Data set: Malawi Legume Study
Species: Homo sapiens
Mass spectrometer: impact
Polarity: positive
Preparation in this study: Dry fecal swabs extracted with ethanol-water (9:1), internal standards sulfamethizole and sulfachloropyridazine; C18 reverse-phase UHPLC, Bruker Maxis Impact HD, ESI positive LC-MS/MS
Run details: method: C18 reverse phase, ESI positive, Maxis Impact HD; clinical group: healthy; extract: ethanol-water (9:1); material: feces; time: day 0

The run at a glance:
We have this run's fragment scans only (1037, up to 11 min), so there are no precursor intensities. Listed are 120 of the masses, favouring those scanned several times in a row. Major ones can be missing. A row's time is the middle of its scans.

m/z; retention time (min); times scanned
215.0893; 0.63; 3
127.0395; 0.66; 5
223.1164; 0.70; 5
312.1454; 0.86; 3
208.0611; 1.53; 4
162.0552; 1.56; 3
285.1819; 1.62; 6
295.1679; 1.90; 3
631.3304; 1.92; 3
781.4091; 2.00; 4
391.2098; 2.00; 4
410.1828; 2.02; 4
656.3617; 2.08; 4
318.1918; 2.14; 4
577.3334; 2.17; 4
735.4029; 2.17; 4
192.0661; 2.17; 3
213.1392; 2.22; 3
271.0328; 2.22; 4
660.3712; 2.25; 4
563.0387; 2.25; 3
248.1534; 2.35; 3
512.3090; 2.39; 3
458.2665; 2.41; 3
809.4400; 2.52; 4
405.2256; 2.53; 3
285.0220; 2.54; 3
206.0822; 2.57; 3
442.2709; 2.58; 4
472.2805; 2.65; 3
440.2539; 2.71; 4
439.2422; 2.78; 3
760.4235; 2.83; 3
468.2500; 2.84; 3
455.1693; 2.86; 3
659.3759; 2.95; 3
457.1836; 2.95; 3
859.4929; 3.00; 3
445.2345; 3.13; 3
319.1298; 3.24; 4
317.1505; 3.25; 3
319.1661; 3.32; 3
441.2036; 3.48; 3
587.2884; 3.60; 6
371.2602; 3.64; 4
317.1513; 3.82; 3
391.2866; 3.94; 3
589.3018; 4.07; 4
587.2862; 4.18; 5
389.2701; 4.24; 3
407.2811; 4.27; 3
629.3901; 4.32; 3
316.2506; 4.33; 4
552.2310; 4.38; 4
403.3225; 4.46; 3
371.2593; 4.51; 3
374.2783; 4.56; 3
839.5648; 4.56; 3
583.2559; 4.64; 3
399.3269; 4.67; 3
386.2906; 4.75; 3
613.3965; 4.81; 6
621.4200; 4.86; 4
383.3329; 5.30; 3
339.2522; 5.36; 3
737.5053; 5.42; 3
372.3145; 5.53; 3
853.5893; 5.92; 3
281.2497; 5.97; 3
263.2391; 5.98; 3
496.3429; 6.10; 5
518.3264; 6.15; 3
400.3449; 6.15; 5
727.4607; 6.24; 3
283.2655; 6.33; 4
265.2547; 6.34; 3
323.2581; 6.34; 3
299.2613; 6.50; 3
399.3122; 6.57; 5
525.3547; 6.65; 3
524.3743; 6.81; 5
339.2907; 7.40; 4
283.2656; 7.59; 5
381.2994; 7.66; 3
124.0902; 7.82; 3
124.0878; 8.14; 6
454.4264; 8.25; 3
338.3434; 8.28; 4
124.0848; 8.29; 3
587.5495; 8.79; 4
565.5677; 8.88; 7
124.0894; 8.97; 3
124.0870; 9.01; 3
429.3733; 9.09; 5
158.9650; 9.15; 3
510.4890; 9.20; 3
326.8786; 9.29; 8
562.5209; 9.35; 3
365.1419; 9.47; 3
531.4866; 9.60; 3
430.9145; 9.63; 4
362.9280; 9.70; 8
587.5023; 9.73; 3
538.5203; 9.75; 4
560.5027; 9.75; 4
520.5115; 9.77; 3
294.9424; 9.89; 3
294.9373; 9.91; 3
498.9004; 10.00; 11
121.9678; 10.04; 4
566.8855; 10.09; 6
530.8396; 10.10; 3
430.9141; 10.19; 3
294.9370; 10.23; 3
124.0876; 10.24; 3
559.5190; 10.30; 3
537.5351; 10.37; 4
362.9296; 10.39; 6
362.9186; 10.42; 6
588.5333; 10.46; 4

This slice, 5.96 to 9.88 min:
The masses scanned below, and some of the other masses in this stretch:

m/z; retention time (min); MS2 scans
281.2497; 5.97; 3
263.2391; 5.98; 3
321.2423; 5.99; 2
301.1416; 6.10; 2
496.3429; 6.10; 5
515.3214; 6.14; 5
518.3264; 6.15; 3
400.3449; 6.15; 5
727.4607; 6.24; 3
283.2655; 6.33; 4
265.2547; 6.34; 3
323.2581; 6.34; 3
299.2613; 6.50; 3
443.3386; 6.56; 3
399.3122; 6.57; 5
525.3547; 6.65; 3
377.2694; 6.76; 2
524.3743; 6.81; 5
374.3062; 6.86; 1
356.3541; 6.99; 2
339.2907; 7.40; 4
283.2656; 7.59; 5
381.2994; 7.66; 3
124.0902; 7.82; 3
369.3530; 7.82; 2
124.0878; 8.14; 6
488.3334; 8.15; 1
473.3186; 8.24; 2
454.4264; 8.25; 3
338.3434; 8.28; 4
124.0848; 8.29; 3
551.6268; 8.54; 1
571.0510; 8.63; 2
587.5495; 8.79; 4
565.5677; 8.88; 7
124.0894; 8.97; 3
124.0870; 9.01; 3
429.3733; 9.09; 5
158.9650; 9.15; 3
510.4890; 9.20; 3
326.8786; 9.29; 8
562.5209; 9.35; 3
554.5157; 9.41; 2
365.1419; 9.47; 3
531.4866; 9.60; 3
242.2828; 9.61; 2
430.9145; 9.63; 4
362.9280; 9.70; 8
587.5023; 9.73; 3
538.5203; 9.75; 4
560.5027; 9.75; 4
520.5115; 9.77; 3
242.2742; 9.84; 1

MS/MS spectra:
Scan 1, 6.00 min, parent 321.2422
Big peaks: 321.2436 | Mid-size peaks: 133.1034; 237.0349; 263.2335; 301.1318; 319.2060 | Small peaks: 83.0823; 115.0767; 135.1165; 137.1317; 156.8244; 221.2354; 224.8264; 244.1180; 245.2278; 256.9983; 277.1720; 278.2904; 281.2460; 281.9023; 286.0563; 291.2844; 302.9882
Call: Tentative composition C20H33O3+. A better scan would help confirm this.

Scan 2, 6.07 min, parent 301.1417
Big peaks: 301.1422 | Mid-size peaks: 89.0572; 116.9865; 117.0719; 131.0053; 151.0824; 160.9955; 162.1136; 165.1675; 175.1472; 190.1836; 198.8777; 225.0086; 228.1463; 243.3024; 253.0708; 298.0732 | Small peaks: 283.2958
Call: Tentative composition C16H22NaO4+. A better scan would help confirm this.

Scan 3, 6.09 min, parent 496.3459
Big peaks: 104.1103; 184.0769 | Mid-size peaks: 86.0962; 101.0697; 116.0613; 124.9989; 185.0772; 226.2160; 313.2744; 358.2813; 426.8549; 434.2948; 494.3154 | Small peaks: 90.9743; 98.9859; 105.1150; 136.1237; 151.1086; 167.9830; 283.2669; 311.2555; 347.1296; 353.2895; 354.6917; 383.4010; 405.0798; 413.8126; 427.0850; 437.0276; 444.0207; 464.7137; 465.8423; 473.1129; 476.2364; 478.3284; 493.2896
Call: Fragments with one fitting formula: 101.0697 C4H9N2O+, 86.0962 C5H12N+. No formula scored well. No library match.

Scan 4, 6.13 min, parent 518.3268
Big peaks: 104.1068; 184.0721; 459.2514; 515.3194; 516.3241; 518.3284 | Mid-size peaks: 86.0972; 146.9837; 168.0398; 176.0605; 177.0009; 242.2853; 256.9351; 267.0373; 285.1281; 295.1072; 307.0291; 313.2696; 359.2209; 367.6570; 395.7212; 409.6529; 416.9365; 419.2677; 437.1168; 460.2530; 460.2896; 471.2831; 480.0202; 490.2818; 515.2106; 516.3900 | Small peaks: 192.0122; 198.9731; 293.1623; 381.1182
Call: Losses from the precursor: C3H9N to 459.2514. Fragments with one fitting formula: 104.1068 C5H14NO+, 86.0972 C5H12N+. Possible markers: 104.1068 (choline). No formula scored well. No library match.

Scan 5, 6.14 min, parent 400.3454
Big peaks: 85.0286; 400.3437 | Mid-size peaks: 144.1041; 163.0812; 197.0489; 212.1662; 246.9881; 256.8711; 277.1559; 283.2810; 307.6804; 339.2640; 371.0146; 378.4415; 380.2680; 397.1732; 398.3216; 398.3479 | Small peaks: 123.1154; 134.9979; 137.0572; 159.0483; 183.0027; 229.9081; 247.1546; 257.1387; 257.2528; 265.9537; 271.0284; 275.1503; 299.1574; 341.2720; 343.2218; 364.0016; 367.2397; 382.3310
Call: Composition C23H46NO4+; not identified further. A better scan would help confirm this.

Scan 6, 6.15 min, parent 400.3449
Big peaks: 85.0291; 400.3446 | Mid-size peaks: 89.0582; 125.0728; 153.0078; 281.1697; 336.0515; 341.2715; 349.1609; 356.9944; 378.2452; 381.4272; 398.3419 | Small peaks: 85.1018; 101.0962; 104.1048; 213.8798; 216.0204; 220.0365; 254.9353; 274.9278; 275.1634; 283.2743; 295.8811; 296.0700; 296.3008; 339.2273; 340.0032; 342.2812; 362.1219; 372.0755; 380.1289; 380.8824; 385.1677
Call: Composition C23H46NO4+; not identified further. Class: Fatty Acyls. A better scan would help confirm this.
Peak formulas, by exact mass: 85.0291 = C4H5O2+ | 85.1018 = C6H13+ | 101.0962 = C6H13O+ | 341.2715 = C20H37O4+ (C3H9N lost) | 400.3446 = C23H46NO4+ (precursor)

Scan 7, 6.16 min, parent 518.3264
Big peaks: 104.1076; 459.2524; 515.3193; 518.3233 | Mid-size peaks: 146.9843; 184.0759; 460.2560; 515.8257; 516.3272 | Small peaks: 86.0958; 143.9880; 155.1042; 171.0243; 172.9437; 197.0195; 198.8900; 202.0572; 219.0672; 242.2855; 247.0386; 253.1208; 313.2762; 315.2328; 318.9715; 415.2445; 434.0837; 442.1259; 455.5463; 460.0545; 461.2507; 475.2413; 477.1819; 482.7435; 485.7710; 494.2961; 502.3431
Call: Composition C24H50NNaO7P+; not identified further. A better scan would help confirm this.

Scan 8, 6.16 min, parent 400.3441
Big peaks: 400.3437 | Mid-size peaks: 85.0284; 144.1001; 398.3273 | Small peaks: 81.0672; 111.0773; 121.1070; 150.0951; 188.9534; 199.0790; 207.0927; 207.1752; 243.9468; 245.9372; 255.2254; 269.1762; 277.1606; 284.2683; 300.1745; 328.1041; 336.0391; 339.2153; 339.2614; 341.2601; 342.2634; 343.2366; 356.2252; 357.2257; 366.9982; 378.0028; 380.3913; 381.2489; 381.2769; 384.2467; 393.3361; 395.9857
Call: Tentative composition C23H46NO4+.

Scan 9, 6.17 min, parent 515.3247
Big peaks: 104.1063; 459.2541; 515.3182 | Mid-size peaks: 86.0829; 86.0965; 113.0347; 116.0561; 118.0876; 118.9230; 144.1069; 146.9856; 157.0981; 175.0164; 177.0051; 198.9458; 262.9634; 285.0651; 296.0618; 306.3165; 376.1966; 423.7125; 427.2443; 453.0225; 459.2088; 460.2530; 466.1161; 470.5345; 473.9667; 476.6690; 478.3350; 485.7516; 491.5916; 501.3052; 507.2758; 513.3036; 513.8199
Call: Fragments with one fitting formula: 118.0876 C5H12NO2+, 104.1063 C5H14NO+, 86.0965 C5H12N+. Possible markers: 104.1063 (choline). No formula scored well. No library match.

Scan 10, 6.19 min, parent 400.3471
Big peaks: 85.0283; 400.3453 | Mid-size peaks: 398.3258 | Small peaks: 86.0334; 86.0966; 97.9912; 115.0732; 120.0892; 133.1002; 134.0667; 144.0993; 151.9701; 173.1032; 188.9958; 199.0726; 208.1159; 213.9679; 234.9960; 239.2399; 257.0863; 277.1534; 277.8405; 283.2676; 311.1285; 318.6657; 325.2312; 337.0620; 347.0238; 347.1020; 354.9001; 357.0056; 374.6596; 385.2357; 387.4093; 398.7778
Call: Fragments with one fitting formula: 86.0966 C5H12N+, 85.0283 C4H5O2+. No formula scored well. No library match.

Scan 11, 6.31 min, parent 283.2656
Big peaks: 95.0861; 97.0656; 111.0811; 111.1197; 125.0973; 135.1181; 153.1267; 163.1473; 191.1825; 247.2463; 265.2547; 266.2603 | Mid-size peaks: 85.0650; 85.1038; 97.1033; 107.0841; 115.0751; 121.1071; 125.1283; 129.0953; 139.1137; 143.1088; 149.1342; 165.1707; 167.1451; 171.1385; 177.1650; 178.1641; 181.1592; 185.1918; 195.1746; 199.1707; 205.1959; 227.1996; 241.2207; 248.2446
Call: Composition C18H35O2+; not identified further. A better scan would help confirm this.
Peak formulas, by exact mass: 85.0650 = C5H9O+ | 95.0861 = C7H11+ | 97.0656 = C6H9O+ | 111.0811 = C7H11O+ | 115.0751 = C6H11O2+ | 125.0973 = C8H13O+ | 135.1181 = C10H15+ | 153.1267 = C10H17O+ | 171.1385 = C10H19O2+ | 181.1592 = C12H21O+ | 195.1746 = C13H23O+ (C5H12O lost) | 199.1707 = C12H23O2+ (C6H12 lost) | 205.1959 = C15H25+ | 227.1996 = C14H27O2+ (C4H8 lost) | 265.2547 = C18H33O+ (H2O lost)

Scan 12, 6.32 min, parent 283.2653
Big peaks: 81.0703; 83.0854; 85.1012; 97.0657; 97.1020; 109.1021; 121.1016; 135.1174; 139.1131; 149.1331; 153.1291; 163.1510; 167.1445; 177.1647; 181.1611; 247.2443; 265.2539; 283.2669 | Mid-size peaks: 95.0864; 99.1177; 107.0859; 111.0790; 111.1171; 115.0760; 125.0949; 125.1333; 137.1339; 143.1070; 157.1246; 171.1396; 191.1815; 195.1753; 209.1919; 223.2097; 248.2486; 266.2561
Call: Composition C18H35O2+; not identified further.
Peak formulas, by exact mass: 81.0703 = C6H9+ | 83.0854 = C6H11+ | 85.1012 = C6H13+ | 95.0864 = C7H11+ | 97.0657 = C6H9O+ | 97.1020 = C7H13+ | 99.1177 = C7H15+ | 107.0859 = C8H11+ | 109.1021 = C8H13+ | 111.1171 = C8H15+ | 115.0760 = C6H11O2+ | 121.1016 = C9H13+ | 125.0949 = C8H13O+ | 125.1333 = C9H17+ | 135.1174 = C10H15+ | 139.1131 = C9H15O+ | 143.1070 = C8H15O2+ | 149.1331 = C11H17+ | 167.1445 = C11H19O+ | 195.1753 = C13H23O+ (C5H12O lost) | 265.2539 = C18H33O+ (H2O lost)

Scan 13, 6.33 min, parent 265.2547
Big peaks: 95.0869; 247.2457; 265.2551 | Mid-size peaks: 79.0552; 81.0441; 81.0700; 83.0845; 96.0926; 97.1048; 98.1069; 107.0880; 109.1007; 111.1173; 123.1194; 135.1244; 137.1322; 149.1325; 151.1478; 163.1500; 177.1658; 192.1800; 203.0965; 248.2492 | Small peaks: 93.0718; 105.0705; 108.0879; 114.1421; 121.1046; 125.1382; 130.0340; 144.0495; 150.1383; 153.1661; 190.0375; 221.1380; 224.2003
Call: Tentative composition C18H33O+.

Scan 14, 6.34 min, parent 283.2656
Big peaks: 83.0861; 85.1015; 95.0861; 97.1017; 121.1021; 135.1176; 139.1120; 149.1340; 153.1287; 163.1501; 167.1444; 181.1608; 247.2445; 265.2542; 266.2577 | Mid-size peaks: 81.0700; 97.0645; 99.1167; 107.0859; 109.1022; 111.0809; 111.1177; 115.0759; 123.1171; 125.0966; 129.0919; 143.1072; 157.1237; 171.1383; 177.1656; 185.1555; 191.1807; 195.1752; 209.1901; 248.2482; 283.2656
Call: Composition C18H35O2+; not identified further. A better scan would help confirm this.
Peak formulas, by exact mass: 81.0700 = C6H9+ | 83.0861 = C6H11+ | 85.1015 = C6H13+ | 95.0861 = C7H11+ | 97.0645 = C6H9O+ | 97.1017 = C7H13+ | 99.1167 = C7H15+ | 107.0859 = C8H11+ | 109.1022 = C8H13+ | 111.0809 = C7H11O+ | 111.1177 = C8H15+ | 115.0759 = C6H11O2+ | 121.1021 = C9H13+ | 123.1171 = C9H15+ | 125.0966 = C8H13O+ | 129.0919 = C7H13O2+ | 135.1176 = C10H15+ | 139.1120 = C9H15O+ | 143.1072 = C8H15O2+ | 153.1287 = C10H17O+ | 167.1444 = C11H19O+ | 171.1383 = C10H19O2+ | 195.1752 = C13H23O+ (C5H12O lost) | 209.1901 = C14H25O+ (C4H10O lost) | 265.2542 = C18H33O+ (H2O lost) | 283.2656 = C18H35O2+ (precursor)
Possible structures for C18H34O2 [M+H]+ (probability): 0.05 9-(2-hexylcyclopropyl)nonanoic acid, CCCCCCC1CC1CCCCCCCCC(=O)O | 0.04 7-(2-octylcyclopropyl)heptanoic acid, CCCCCCCCC1CC1CCCCCCC(=O)O | 0.03 8-(2-heptylcyclopropyl)octanoic acid, CCCCCCCC1CC1CCCCCCCC(=O)O | 0.03 6-(2-nonylcyclopropyl)hexanoic acid, CCCCCCCCCC1CC1CCCCCC(=O)O | 0.85 something else

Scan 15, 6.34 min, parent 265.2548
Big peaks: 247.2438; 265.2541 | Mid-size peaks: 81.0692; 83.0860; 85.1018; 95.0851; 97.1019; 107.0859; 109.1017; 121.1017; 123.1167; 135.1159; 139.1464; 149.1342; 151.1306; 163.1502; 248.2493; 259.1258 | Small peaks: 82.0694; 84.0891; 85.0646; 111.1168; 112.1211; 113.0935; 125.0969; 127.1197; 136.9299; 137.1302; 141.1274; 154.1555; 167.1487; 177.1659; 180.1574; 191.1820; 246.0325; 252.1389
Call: Composition C18H33O+; not identified further. Class: Fatty Acyls.
Peak formulas, by exact mass: 81.0692 = C6H9+ | 83.0860 = C6H11+ | 85.0646 = C5H9O+ | 85.1018 = C6H13+ | 95.0851 = C7H11+ | 97.1019 = C7H13+ | 107.0859 = C8H11+ | 109.1017 = C8H13+ | 111.1168 = C8H15+ | 121.1017 = C9H13+ | 123.1167 = C9H15+ | 125.0969 = C8H13O+ | 135.1159 = C10H15+ | 141.1274 = C9H17O+ | 247.2438 = C18H31+ (H2O lost) | 265.2541 = C18H33O+ (precursor)

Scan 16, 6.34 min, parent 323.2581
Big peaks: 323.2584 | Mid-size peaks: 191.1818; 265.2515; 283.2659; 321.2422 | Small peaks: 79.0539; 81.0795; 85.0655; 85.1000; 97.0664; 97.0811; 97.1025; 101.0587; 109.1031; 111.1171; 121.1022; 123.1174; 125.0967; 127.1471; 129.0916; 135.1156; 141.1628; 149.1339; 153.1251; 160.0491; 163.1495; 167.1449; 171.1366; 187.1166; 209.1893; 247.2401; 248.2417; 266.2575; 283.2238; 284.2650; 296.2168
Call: Composition C20H35O3+; not identified further. A better scan would help confirm this.

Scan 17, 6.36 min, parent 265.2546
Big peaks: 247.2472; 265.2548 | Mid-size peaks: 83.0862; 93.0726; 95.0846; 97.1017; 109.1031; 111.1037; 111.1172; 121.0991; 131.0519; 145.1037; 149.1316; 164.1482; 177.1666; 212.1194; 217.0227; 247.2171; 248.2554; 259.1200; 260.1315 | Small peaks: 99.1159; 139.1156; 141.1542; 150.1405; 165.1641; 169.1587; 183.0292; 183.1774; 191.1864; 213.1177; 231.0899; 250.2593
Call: Tentative composition C18H33O+.

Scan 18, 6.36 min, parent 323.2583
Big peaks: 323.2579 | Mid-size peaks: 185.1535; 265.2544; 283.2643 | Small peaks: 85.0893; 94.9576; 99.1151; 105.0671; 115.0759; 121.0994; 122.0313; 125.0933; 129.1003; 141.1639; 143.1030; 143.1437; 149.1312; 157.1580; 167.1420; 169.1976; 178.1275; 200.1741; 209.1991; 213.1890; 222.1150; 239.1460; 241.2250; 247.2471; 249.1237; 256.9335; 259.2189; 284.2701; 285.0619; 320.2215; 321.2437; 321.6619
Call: Formula candidates: C20H35O3+ 0.60. If right, neutral C20H34O3, [M+H]+. If C20H35O3+: assigned ions: 265.2544 C18H33O+, 185.1535 C11H21O2+, 167.1420 C11H19O+, 157.1580 C10H21O+, 143.1437 C9H19O+, 141.1639 C10H21+, 115.0759 C6H11O2+. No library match.

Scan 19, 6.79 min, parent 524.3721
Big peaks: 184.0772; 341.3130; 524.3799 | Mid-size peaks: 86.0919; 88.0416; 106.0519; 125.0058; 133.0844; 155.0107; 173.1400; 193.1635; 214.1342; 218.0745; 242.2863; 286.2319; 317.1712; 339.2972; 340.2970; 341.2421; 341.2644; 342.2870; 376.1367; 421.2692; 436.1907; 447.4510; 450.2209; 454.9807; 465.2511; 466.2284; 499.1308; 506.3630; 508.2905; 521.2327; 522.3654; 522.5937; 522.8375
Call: Composition C26H55NO7P+; not identified further. Class: Glycerophospholipids.
Peak formulas, by exact mass: 155.0107 = C3H8O5P+ | 184.0772 = C12H10NO+ | 242.2863 = C16H36N+ | 317.1712 = C12H30O7P+ | 421.2692 = C21H42O6P+ | 506.3630 = C26H53NO6P+ (H2O lost)

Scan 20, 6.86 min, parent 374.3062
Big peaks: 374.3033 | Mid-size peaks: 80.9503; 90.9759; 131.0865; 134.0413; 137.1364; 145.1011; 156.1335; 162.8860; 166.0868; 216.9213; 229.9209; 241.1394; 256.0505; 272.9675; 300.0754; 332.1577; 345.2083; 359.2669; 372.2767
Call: Tentative composition C22H41NNaO2+. Another ion of the same compound would help confirm this.

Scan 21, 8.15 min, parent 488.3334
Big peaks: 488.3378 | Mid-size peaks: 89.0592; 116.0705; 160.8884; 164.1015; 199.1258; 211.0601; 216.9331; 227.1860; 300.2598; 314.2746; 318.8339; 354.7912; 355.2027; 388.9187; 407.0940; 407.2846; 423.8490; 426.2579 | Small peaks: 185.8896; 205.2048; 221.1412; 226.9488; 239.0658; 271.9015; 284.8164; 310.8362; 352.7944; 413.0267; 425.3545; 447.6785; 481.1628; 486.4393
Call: Fragments with one fitting formula: 116.0705 C5H10NO2+, 89.0592 C4H9O2+. Possible markers: 89.0592 (polyethylene glycol unit). No formula scored well. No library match.

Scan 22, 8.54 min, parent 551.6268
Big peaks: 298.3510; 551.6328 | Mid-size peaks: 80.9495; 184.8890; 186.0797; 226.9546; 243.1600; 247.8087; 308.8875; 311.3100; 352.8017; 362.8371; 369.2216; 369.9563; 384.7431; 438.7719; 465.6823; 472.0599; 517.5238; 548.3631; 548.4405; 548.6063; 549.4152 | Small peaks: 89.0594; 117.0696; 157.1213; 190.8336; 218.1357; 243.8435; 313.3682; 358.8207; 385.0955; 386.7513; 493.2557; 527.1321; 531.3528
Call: Fragments with one fitting formula: 117.0696 C9H9+, 89.0594 C4H9O2+. No formula scored well. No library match.

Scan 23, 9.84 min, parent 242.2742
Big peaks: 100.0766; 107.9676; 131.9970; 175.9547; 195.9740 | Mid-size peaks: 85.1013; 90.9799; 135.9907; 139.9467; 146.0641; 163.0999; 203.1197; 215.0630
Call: No formula scored well. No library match.

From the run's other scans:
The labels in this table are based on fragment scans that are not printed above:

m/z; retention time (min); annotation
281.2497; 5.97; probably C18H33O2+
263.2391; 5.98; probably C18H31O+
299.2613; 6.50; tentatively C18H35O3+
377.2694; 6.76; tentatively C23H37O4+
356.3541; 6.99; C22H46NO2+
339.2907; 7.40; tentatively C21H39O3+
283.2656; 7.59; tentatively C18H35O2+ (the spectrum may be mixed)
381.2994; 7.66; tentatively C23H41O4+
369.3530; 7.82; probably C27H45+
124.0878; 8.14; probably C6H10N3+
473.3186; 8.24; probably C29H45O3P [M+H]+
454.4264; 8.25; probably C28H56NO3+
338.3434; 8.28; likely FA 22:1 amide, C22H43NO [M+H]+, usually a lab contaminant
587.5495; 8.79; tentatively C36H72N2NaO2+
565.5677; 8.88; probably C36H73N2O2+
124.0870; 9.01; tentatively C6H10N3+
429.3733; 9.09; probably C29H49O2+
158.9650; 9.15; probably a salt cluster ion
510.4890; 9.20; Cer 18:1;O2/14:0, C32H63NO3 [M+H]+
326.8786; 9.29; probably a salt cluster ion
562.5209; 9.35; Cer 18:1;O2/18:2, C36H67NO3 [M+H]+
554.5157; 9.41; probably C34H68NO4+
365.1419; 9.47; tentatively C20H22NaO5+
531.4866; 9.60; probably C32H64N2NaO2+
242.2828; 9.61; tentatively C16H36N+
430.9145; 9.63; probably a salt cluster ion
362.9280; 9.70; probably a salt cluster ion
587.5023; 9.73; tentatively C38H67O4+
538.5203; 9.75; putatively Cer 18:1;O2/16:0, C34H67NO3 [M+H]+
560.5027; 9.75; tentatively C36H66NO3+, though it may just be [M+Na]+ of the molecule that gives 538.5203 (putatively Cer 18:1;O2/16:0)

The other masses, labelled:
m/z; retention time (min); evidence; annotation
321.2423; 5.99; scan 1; tentatively C20H33O3+
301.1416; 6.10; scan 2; tentatively C16H22NaO4+
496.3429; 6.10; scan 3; unknown
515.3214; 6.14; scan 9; unknown
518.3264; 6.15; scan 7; probably C24H50NNaO7P+
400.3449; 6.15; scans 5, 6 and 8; probably C23H46NO4+
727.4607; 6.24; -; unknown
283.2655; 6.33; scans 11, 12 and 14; probably C18H35O2+
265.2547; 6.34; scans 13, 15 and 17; tentatively C18H33O+
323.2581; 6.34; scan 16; probably C20H35O3+
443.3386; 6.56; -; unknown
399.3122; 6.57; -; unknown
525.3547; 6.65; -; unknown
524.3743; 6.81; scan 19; C26H55NO7P+
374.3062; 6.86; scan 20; tentatively C22H41NNaO2+
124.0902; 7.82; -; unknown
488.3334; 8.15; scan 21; unknown
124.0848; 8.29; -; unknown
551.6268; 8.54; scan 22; unknown
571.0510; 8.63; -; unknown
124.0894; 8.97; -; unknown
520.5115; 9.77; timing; probably [M+H-H2O]+ of the molecule that gives 538.5203 (putatively Cer 18:1;O2/16:0)
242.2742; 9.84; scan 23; unknown

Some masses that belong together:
- At 9.75 min, 2 masses probably come from one molecule, putatively Cer 18:1;O2/16:0 (C34H67NO3): 538.5203 [M+H]+ and 520.5115 [M+H-H2O]+.